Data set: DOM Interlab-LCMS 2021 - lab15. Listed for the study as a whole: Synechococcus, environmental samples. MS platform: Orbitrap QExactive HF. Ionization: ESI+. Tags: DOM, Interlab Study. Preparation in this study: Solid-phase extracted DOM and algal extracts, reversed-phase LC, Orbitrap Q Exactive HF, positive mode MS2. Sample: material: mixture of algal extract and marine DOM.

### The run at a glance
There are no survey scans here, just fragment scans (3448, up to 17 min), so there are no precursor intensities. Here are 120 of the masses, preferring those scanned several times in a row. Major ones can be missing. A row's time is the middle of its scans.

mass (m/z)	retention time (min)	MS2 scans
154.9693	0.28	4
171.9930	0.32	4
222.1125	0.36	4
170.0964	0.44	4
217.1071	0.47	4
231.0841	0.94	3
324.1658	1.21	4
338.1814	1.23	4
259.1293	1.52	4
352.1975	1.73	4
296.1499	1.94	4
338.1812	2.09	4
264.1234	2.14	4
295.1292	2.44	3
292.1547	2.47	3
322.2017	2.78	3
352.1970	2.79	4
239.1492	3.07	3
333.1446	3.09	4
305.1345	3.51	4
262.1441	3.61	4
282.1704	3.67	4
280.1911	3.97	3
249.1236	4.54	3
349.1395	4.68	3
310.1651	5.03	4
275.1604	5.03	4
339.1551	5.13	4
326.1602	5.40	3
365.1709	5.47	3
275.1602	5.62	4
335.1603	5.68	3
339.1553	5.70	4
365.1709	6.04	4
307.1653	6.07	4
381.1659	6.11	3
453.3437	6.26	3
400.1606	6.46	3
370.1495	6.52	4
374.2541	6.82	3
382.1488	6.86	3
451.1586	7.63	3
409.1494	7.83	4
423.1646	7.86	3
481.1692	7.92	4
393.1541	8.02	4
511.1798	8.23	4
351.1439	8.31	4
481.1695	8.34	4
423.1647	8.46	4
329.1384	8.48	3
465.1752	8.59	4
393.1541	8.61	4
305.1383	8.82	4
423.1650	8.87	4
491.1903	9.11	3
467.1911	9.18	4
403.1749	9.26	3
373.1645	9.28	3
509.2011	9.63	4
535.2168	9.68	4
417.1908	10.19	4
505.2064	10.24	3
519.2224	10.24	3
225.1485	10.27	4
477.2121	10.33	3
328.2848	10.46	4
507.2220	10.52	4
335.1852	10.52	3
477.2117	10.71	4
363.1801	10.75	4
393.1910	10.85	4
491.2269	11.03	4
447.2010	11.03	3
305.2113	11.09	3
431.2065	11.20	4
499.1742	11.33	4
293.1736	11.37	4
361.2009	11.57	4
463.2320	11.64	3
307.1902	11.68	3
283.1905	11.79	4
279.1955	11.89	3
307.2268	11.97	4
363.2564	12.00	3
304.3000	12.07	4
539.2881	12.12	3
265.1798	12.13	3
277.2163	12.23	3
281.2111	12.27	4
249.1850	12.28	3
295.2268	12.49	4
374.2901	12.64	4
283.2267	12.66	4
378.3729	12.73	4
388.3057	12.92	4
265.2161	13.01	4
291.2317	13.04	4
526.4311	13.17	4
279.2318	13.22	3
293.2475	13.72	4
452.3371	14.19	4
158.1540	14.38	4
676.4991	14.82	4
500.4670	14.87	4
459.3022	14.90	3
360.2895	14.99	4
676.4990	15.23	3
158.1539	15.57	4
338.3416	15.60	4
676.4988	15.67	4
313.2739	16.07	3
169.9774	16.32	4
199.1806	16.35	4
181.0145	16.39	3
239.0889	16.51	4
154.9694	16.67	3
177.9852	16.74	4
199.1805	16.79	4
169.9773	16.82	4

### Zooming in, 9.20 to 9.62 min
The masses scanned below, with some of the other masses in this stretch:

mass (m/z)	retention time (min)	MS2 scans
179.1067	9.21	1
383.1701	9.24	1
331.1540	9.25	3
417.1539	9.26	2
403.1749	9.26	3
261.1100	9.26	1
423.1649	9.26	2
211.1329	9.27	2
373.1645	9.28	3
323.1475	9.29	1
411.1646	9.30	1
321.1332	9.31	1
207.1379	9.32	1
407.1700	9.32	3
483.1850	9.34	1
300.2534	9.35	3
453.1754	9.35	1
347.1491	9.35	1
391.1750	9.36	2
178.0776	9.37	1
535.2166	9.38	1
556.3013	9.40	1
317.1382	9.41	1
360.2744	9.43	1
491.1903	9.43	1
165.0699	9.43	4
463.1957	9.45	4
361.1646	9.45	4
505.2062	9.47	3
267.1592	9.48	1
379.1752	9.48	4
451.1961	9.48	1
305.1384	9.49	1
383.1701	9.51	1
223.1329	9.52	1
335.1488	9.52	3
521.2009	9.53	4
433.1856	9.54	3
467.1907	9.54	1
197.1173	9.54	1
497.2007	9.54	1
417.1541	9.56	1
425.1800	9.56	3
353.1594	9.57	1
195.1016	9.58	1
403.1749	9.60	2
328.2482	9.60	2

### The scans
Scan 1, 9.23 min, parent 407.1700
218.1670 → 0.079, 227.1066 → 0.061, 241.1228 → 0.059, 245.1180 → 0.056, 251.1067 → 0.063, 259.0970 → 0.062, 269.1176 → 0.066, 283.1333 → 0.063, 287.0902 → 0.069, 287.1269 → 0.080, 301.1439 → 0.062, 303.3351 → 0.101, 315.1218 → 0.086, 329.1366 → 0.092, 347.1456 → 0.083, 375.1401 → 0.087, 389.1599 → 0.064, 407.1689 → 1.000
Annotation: Likely formula C21H26O8 ([M+H]+, ion C21H27O8+).
Ranked candidates for C21H26O8 [M+H]+:
- Ailantinol A, COC(=O)C(C)C1CC(=O)OC2CC3C(C)=CC(=O)C(O)C3(C)C3C(=O)OCC213: 29%
- COC(=O)CC1C(C)C(=O)OC2CC3C(C)=CC(=O)C(O)C3(C)C3C(=O)OCC213: 6%
- other: 65%
Annotated peaks:
- 407.1689 = C21H27O8+ (precursor)
- 389.1599 = C21H25O7+ (loss of H2O)
- 301.1439 = C18H21O4+
- 283.1333 = C18H19O3+
- 269.1176 = C17H17O3+
- 259.0970 = C15H15O4+
- 245.1180 = C15H17O3+
- 241.1228 = C16H17O2+
- 227.1066 = C15H15O2+
- 218.1670 = C15H22O+•

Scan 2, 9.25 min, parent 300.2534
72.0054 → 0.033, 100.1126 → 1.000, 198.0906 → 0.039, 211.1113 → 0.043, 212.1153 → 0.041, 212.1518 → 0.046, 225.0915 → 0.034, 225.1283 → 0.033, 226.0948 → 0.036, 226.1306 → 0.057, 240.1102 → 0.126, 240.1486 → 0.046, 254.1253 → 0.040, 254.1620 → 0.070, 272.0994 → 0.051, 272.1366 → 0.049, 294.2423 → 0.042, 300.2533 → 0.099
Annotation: Ion formula probably C17H34NO3+.
Ranked candidates for C17H33NO3 [M+H]+:
- CCCCCCCCCC(=O)NC(CCCCC)C(=O)O (in silico): 12%
- other: 88%
Annotated peaks:
- 300.2533 = C17H34NO3+ (precursor)
- 100.1126 = C6H14N+

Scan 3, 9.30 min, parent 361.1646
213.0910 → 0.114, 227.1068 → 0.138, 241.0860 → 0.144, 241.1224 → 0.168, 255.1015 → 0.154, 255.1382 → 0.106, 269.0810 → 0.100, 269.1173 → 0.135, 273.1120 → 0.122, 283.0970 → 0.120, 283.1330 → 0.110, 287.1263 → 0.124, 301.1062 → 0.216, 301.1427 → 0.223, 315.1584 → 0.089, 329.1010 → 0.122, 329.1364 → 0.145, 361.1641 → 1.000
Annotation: Likely formula C20H24O6 ([M+H]+, ion C20H25O6+).
Annotated peaks:
- 361.1641 = C20H25O6+ (precursor)
- 283.1330 = C18H19O3+ (loss of C2H6O3)
- 283.0970 = C17H15O4+
- 273.1120 = C16H17O4+ (loss of C4H8O2)
- 269.1173 = C17H17O3+ (loss of C3H8O3)
- 255.1382 = C17H19O2+
- 255.1015 = C16H15O3+
- 241.1224 = C16H17O2+
- 241.0860 = C15H13O3+
- 227.1068 = C15H15O2+
- 213.0910 = C14H13O2+

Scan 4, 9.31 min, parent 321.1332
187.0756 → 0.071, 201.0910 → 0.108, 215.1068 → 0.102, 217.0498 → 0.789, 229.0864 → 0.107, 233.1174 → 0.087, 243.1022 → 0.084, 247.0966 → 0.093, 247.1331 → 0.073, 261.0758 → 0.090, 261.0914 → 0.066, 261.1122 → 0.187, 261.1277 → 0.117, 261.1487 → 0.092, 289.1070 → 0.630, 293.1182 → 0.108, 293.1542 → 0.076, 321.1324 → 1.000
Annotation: Ion formula C17H21O6+; adduct and structure open.
Annotated peaks:
- 321.1324 = C17H21O6+ (precursor)
- 289.1070 = C16H17O5+ (loss of CH4O)
- 261.1122 = C15H17O4+ (loss of C2H4O2)
- 261.0758 = C14H13O5+ (loss of C3H8O)
- 247.1331 = C15H19O3+ (loss of C2H2O3)
- 247.0966 = C14H15O4+ (loss of C3H6O2)
- 243.1022 = C15H15O3+ (loss of C2H6O3)
- 233.1174 = C14H17O3+ (loss of C3H4O3)
- 229.0864 = C14H13O3+ (loss of C3H8O3)
- 217.0498 = C12H9O4+
- 215.1068 = C14H15O2+
- 201.0910 = C13H13O2+
- 187.0756 = C12H11O2+

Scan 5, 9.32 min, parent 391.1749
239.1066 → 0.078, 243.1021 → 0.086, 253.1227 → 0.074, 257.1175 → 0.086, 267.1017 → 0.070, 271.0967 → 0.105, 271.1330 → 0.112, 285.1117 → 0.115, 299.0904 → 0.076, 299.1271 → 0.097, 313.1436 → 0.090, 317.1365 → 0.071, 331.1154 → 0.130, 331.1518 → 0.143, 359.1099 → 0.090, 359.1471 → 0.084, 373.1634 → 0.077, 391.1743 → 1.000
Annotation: Likely formula C21H26O7 ([M+H]+, ion C21H27O7+).
Annotated peaks:
- 391.1743 = C21H27O7+ (precursor)
- 313.1436 = C19H21O4+ (loss of C2H6O3)
- 285.1117 = C17H17O4+
- 271.1330 = C17H19O3+
- 271.0967 = C16H15O4+
- 257.1175 = C16H17O3+
- 253.1227 = C17H17O2+
- 243.1021 = C15H15O3+
- 239.1066 = C16H15O2+

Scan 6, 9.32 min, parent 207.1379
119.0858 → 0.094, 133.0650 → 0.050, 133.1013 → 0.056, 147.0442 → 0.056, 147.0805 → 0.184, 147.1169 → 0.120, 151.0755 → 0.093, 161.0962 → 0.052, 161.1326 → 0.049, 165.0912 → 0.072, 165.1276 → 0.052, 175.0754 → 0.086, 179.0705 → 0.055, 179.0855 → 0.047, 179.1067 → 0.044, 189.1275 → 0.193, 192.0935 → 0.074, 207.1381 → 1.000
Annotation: Ion formula C13H19O2+; adduct and structure open.
Annotated peaks:
- 207.1381 = C13H19O2+ (precursor)
- 189.1275 = C13H17O+ (loss of H2O)
- 179.1067 = C11H15O2+ (loss of C2H4)
- 165.1276 = C11H17O+ (loss of C2H2O)
- 165.0912 = C10H13O2+ (loss of C3H6)
- 161.1326 = C12H17+ (loss of CH2O2)
- 161.0962 = C11H13O+ (loss of C2H6O)
- 151.0755 = C9H11O2+ (loss of C4H8)
- 147.1169 = C11H15+ (loss of C2H4O2)
- 147.0805 = C10H11O+ (loss of C3H8O)
- 133.1013 = C10H13+ (loss of C3H6O2)
- 133.0650 = C9H9O+ (loss of C4H10O)
- 119.0858 = C9H11+ (loss of C4H8O2)

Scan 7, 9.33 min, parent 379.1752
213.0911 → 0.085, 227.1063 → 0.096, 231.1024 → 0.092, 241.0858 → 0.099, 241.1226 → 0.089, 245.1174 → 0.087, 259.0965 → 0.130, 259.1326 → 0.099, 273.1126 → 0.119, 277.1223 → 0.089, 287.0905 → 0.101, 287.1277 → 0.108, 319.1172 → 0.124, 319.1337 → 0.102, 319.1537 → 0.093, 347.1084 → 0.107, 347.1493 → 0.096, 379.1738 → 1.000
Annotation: Likely formula C20H26O7 ([M+H]+, ion C20H27O7+).
Annotated peaks:
- 379.1738 = C20H27O7+ (precursor)
- 347.1493 = C19H23O6+ (loss of CH4O)
- 319.1537 = C18H23O5+ (loss of C2H4O2)
- 319.1172 = C17H19O6+ (loss of C3H8O)
- 287.1277 = C17H19O4+ (loss of C3H8O3)
- 277.1223 = C19H17O2+
- 273.1126 = C16H17O4+
- 259.1326 = C16H19O3+
- 259.0965 = C15H15O4+
- 245.1174 = C15H17O3+
- 241.1226 = C16H17O2+
- 231.1024 = C14H15O3+
- 227.1063 = C15H15O2+
- 213.0911 = C14H13O2+

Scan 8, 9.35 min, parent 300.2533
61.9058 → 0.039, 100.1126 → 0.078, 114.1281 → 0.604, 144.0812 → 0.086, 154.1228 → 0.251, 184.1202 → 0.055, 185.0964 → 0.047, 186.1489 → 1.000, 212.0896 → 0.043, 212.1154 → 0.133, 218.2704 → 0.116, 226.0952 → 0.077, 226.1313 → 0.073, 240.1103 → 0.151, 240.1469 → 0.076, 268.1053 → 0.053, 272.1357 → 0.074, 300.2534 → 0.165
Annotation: Ion formula probably C17H34NO3+. A better scan would help confirm this.
Annotated peaks:
- 300.2534 = C17H34NO3+ (precursor)
- 186.1489 = C10H20NO2+
- 154.1228 = C9H16NO+
- 114.1281 = C7H16N+
- 100.1126 = C6H14N+

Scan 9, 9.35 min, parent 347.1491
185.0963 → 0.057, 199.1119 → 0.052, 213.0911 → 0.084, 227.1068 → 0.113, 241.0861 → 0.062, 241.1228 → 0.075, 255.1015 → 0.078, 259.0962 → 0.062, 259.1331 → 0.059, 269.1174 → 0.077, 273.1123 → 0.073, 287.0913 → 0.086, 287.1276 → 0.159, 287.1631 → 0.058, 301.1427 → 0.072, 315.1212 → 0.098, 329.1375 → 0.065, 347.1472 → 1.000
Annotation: Precursor loses C2H4O2 to 287.1276, C6H10O5 to 185.0963.

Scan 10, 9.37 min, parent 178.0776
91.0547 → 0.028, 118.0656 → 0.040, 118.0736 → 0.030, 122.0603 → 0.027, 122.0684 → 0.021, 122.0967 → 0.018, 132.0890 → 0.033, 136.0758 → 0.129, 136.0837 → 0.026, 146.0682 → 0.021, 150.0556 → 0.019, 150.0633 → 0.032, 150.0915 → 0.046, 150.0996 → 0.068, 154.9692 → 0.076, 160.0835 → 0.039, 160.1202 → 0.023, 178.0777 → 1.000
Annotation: No annotation.

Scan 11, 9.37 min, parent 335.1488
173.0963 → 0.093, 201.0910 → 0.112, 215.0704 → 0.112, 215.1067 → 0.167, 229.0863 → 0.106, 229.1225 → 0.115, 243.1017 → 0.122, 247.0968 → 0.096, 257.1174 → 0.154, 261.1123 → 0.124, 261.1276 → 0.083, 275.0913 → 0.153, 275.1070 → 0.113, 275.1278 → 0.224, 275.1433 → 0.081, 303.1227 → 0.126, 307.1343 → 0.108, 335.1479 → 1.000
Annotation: Ion formula C18H23O6+; adduct and structure open.
Annotated peaks:
- 335.1479 = C18H23O6+ (precursor)
- 303.1227 = C17H19O5+ (loss of CH4O)
- 275.1278 = C16H19O4+ (loss of C2H4O2)
- 275.0913 = C15H15O5+ (loss of C3H8O)
- 261.1123 = C15H17O4+ (loss of C3H6O2)
- 257.1174 = C16H17O3+ (loss of C2H6O3)
- 247.0968 = C14H15O4+ (loss of C4H8O2)
- 243.1017 = C15H15O3+ (loss of C3H8O3)
- 229.1225 = C15H17O2+
- 229.0863 = C14H13O3+
- 215.1067 = C14H15O2+
- 215.0704 = C13H11O3+
- 201.0910 = C13H13O2+
- 173.0963 = C12H13O+

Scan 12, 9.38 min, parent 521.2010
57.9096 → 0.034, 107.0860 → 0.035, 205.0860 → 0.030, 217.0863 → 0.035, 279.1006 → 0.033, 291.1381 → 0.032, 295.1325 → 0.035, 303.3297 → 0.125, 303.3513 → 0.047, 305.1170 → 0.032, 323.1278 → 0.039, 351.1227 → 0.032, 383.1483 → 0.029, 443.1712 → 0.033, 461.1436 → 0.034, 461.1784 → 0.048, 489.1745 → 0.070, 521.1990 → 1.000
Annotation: Precursor loses CH4O to 489.1745. Fragments with one fitting formula: 107.0860 C8H11+.

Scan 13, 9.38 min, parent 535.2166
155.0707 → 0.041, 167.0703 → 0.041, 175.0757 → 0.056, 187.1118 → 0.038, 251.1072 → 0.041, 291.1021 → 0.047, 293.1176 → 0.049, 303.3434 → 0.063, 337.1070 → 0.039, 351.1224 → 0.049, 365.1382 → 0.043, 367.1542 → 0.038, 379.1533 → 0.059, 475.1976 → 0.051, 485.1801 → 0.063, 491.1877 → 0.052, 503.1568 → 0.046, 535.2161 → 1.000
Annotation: Ion formula probably C27H35O11+.
Annotated peaks:
- 535.2161 = C27H35O11+ (precursor)
- 485.1801 = C26H29O9+
- 475.1976 = C25H31O9+ (loss of C2H4O2)
- 367.1542 = C22H23O5+
- 293.1176 = C19H17O3+
- 291.1021 = C19H15O3+
- 251.1072 = C17H15O2+
- 187.1118 = C13H15O+
- 175.0757 = C11H11O2+
- 167.0703 = C9H11O3+
- 155.0707 = C8H11O3+

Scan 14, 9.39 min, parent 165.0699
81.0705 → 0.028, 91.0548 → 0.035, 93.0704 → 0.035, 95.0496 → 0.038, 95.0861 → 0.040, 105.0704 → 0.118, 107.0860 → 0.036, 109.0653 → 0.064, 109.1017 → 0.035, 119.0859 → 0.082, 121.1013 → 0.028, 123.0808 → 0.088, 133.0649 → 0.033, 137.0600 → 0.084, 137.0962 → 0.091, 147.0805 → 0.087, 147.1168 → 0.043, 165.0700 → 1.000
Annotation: Fragments with one fitting formula: 91.0548 C7H7+.

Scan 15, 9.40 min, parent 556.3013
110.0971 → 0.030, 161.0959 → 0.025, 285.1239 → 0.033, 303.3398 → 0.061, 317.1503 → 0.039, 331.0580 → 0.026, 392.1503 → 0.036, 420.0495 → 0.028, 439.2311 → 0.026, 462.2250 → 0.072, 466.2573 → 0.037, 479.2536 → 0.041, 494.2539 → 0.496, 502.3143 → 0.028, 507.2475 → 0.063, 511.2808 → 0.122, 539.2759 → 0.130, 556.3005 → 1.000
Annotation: Precursor loses NH3 to 539.2759, CH3NO to 511.2808. Fragments with one fitting formula: 110.0971 C7H12N+.

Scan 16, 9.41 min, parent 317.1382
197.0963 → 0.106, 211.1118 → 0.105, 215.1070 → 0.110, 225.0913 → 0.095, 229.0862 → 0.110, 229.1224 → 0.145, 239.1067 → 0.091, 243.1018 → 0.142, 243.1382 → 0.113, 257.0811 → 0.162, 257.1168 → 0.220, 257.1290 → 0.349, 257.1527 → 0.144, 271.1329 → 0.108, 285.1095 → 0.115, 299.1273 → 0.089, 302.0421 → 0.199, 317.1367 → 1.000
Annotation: Precursor loses H2O to 299.1273, CH2O2 to 271.1329, C2H4O2 to 257.1168, C2H2O3 to 243.1382.

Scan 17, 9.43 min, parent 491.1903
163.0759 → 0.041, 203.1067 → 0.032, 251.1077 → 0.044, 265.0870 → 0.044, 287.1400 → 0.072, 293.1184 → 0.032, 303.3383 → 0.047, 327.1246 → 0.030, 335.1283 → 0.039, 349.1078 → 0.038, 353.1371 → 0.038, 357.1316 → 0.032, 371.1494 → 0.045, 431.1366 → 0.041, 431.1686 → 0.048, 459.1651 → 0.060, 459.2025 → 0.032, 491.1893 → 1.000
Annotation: Ion formula probably C25H31O10+.
Annotated peaks:
- 491.1893 = C25H31O10+ (precursor)
- 459.1651 = C24H27O9+ (loss of CH4O)
- 371.1494 = C21H23O6+
- 327.1246 = C19H19O5+
- 293.1184 = C19H17O3+
- 265.0870 = C17H13O3+
- 251.1077 = C17H15O2+
- 203.1067 = C13H15O2+
- 163.0759 = C10H11O2+

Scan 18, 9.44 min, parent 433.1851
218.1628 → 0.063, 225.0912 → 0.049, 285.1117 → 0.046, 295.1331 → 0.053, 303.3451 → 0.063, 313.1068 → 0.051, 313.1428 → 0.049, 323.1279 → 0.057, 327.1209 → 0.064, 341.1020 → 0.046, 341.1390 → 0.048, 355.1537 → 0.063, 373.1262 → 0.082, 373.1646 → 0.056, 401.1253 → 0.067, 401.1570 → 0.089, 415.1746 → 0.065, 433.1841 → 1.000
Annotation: Ion formula C23H29O8+; adduct and structure open.
Ranked candidates for C23H28O8 [M+H]+:
- Salvinorin A, COC(=O)C1CC(OC(C)=O)C(=O)C2C1(C)CCC1C(=O)OC(c3ccoc3)CC12C: 32%
- COC(=O)C12OC1CCC1C3(CC(c4ccoc4)OC3=O)C(C)CC(OC(C)=O)C12C: 9%
- other: 59%
Annotated peaks:
- 433.1841 = C23H29O8+ (precursor)
- 415.1746 = C23H27O7+ (loss of H2O)
- 373.1646 = C21H25O6+ (loss of C2H4O2)
- 355.1537 = C21H23O5+ (loss of C2H6O3)
- 341.1390 = C20H21O5+ (loss of C3H8O3)
- 323.1279 = C20H19O4+
- 313.1428 = C19H21O4+
- 313.1068 = C18H17O5+
- 295.1331 = C19H19O3+
- 285.1117 = C17H17O4+
- 225.0912 = C15H13O2+

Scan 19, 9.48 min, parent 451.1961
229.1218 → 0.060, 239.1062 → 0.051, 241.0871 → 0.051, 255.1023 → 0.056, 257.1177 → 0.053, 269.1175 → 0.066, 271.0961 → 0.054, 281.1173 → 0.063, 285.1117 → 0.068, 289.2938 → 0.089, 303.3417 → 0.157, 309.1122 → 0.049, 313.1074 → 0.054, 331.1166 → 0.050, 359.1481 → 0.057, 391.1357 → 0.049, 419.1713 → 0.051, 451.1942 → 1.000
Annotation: Precursor loses CH4O to 419.1713.

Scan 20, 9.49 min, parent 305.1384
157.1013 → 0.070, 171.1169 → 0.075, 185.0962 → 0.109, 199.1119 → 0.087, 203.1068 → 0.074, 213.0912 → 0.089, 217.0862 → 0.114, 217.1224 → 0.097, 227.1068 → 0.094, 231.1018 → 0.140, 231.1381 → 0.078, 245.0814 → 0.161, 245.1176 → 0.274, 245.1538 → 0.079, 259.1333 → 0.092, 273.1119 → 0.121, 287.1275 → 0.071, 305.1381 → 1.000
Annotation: Ion formula C17H21O5+; adduct and structure open.
Annotated peaks:
- 305.1381 = C17H21O5+ (precursor)
- 287.1275 = C17H19O4+ (loss of H2O)
- 273.1119 = C16H17O4+ (loss of CH4O)
- 259.1333 = C16H19O3+ (loss of CH2O2)
- 245.1176 = C15H17O3+ (loss of C2H4O2)
- 245.0814 = C14H13O4+ (loss of C3H8O)
- 231.1381 = C15H19O2+ (loss of C2H2O3)
- 231.1018 = C14H15O3+ (loss of C3H6O2)
- 227.1068 = C15H15O2+ (loss of C2H6O3)
- 217.1224 = C14H17O2+ (loss of C3H4O3)
- 217.0862 = C13H13O3+ (loss of C4H8O2)
- 213.0912 = C14H13O2+ (loss of C3H8O3)
- 203.1068 = C13H15O2+
- 199.1119 = C14H15O+
- 185.0962 = C13H13O+
- 171.1169 = C13H15+
- 157.1013 = C12H13+

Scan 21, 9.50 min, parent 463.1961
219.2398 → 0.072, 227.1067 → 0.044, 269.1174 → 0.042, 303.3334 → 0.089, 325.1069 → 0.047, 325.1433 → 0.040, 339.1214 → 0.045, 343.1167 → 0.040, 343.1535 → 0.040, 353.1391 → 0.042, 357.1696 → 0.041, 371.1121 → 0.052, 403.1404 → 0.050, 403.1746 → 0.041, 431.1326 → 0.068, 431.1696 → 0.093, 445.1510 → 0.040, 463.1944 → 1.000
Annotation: Ion formula C24H31O9+; adduct and structure open.
Ranked candidates for C24H30O9 [M+H]+:
- COC(=O)C1CC(OC(C)=O)C(=O)C2C1(C)CCC1C(=O)OC(C(O)c3ccco3)CC12C: 38%
- COC(=O)C1CC(OC(C)=O)C(=O)C2C1(C)CCC1C(=O)OC(c3ccoc3CO)CC12C: 17%
- other: 45%
Annotated peaks:
- 463.1944 = C24H31O9+ (precursor)
- 431.1696 = C23H27O8+ (loss of CH4O)
- 403.1746 = C22H27O7+ (loss of C2H4O2)
- 403.1404 = C21H23O8+ (loss of C3H8O)
- 357.1696 = C21H25O5+
- 353.1391 = C21H21O5+
- 343.1535 = C20H23O5+
- 325.1433 = C20H21O4+
- 269.1174 = C17H17O3+
- 227.1067 = C15H15O2+

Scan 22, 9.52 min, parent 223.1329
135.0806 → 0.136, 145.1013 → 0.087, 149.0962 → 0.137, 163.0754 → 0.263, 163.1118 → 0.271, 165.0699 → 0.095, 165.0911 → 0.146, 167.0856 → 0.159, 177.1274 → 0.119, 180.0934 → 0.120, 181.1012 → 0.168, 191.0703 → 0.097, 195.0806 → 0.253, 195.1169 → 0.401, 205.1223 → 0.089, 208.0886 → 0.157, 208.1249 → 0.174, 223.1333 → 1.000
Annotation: Likely formula C13H18O3 ([M+H]+, ion C13H19O3+).
Annotated peaks:
- 223.1333 = C13H19O3+ (precursor)
- 205.1223 = C13H17O2+ (loss of H2O)
- 177.1274 = C12H17O+ (loss of CH2O2)
- 165.0911 = C10H13O2+ (loss of C3H6O)
- 163.1118 = C11H15O+ (loss of C2H4O2)
- 163.0754 = C10H11O2+ (loss of C3H8O)
- 149.0962 = C10H13O+ (loss of C3H6O2)
- 145.1013 = C11H13+ (loss of C2H6O3)
- 135.0806 = C9H11O+ (loss of C4H8O2)

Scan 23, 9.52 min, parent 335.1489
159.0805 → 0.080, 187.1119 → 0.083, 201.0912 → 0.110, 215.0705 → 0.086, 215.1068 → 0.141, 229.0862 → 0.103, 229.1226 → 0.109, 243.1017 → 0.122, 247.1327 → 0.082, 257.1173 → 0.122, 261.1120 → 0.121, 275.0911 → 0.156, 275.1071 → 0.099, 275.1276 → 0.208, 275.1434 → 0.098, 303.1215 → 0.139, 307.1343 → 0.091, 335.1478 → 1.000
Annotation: Ion formula C18H23O6+; adduct and structure open.
Annotated peaks:
- 335.1478 = C18H23O6+ (precursor)
- 275.1276 = C16H19O4+ (loss of C2H4O2)
- 275.0911 = C15H15O5+ (loss of C3H8O)
- 261.1120 = C15H17O4+ (loss of C3H6O2)
- 257.1173 = C16H17O3+ (loss of C2H6O3)
- 247.1327 = C15H19O3+ (loss of C3H4O3)
- 243.1017 = C15H15O3+ (loss of C3H8O3)
- 229.1226 = C15H17O2+
- 229.0862 = C14H13O3+
- 215.1068 = C14H15O2+
- 215.0705 = C13H11O3+
- 201.0912 = C13H13O2+
- 187.1119 = C13H15O+
- 159.0805 = C11H11O+

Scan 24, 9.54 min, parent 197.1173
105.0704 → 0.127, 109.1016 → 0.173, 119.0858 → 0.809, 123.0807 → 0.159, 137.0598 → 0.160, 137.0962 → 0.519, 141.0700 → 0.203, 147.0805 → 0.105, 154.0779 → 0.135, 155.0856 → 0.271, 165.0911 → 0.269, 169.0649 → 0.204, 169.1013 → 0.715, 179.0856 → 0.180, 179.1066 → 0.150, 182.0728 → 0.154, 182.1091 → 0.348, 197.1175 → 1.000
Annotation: Ion formula C11H17O3+; adduct and structure open.
Annotated peaks:
- 197.1175 = C11H17O3+ (precursor)
- 179.1066 = C11H15O2+ (loss of H2O)
- 165.0911 = C10H13O2+ (loss of CH4O)
- 147.0805 = C10H11O+
- 137.0962 = C9H13O+ (loss of C2H4O2)
- 137.0598 = C8H9O2+ (loss of C3H8O)
- 123.0807 = C8H11O+ (loss of C3H6O2)
- 119.0858 = C9H11+ (loss of C2H6O3)
- 109.1016 = C8H13+ (loss of C3H4O3)
- 105.0704 = C8H9+ (loss of C3H8O3)

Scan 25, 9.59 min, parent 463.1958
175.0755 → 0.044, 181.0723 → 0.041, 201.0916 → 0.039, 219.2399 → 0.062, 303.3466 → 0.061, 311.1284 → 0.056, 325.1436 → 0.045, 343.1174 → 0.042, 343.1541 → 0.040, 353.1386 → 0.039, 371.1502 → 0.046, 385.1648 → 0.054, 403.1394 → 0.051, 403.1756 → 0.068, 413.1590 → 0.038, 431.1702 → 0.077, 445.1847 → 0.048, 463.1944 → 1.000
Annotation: Ion formula C24H31O9+; adduct and structure open.
Annotated peaks:
- 463.1944 = C24H31O9+ (precursor)
- 431.1702 = C23H27O8+ (loss of CH4O)
- 413.1590 = C23H25O7+
- 403.1756 = C22H27O7+ (loss of C2H4O2)
- 403.1394 = C21H23O8+ (loss of C3H8O)
- 385.1648 = C22H25O6+ (loss of C2H6O3)
- 371.1502 = C21H23O6+ (loss of C3H8O3)
- 353.1386 = C21H21O5+
- 343.1541 = C20H23O5+
- 343.1174 = C19H19O6+
- 325.1436 = C20H21O4+
- 311.1284 = C19H19O4+
- 201.0916 = C13H13O2+
- 175.0755 = C11H11O2+

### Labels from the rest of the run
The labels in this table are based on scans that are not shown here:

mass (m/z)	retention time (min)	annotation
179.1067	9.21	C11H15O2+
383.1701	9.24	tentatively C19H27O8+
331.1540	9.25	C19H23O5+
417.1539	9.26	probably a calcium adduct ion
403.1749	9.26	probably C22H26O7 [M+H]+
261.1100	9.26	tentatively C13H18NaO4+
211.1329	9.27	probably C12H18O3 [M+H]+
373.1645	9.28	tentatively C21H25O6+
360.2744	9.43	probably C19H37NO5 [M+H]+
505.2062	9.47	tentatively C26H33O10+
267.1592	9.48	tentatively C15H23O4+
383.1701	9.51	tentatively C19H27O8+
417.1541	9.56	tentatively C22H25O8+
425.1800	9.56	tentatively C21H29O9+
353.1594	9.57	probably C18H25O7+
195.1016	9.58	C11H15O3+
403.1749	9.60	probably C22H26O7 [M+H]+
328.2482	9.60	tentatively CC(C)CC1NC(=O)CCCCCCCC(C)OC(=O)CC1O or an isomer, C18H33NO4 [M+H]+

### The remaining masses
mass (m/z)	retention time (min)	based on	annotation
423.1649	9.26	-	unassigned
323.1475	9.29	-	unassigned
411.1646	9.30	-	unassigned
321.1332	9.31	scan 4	C17H21O6+
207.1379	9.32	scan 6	C13H19O2+
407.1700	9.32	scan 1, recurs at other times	probably C21H26O8 [M+H]+ (perhaps background, or a peak's tail)
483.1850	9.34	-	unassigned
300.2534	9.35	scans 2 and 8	tentatively C17H34NO3+
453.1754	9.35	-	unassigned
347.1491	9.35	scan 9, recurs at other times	unassigned (perhaps background, or a peak's tail)
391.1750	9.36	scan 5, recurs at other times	probably C21H26O7 [M+H]+ (perhaps background, or a peak's tail)
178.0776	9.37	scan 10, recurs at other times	unassigned (perhaps background, or a peak's tail)
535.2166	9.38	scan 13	tentatively C27H35O11+
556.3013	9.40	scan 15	unassigned
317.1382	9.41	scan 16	unassigned
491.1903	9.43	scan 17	tentatively C25H31O10+
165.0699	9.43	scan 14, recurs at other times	unassigned (perhaps background, or a peak's tail)
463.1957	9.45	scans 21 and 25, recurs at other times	C24H31O9+ (perhaps background, or a peak's tail)
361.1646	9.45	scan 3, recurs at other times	probably C20H24O6 [M+H]+ (perhaps background, or a peak's tail)
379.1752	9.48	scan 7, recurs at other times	probably C20H26O7 [M+H]+ (perhaps background, or a peak's tail)
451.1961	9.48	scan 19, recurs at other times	unassigned (perhaps background, or a peak's tail)
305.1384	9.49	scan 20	C17H21O5+
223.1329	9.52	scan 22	probably C13H18O3 [M+H]+
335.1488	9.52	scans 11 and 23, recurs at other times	C18H23O6+ (perhaps background, or a peak's tail)
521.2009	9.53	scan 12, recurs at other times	unassigned (perhaps background, or a peak's tail)
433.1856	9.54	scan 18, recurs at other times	C23H29O8+ (perhaps background, or a peak's tail)
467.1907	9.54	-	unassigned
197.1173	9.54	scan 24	C11H17O3+
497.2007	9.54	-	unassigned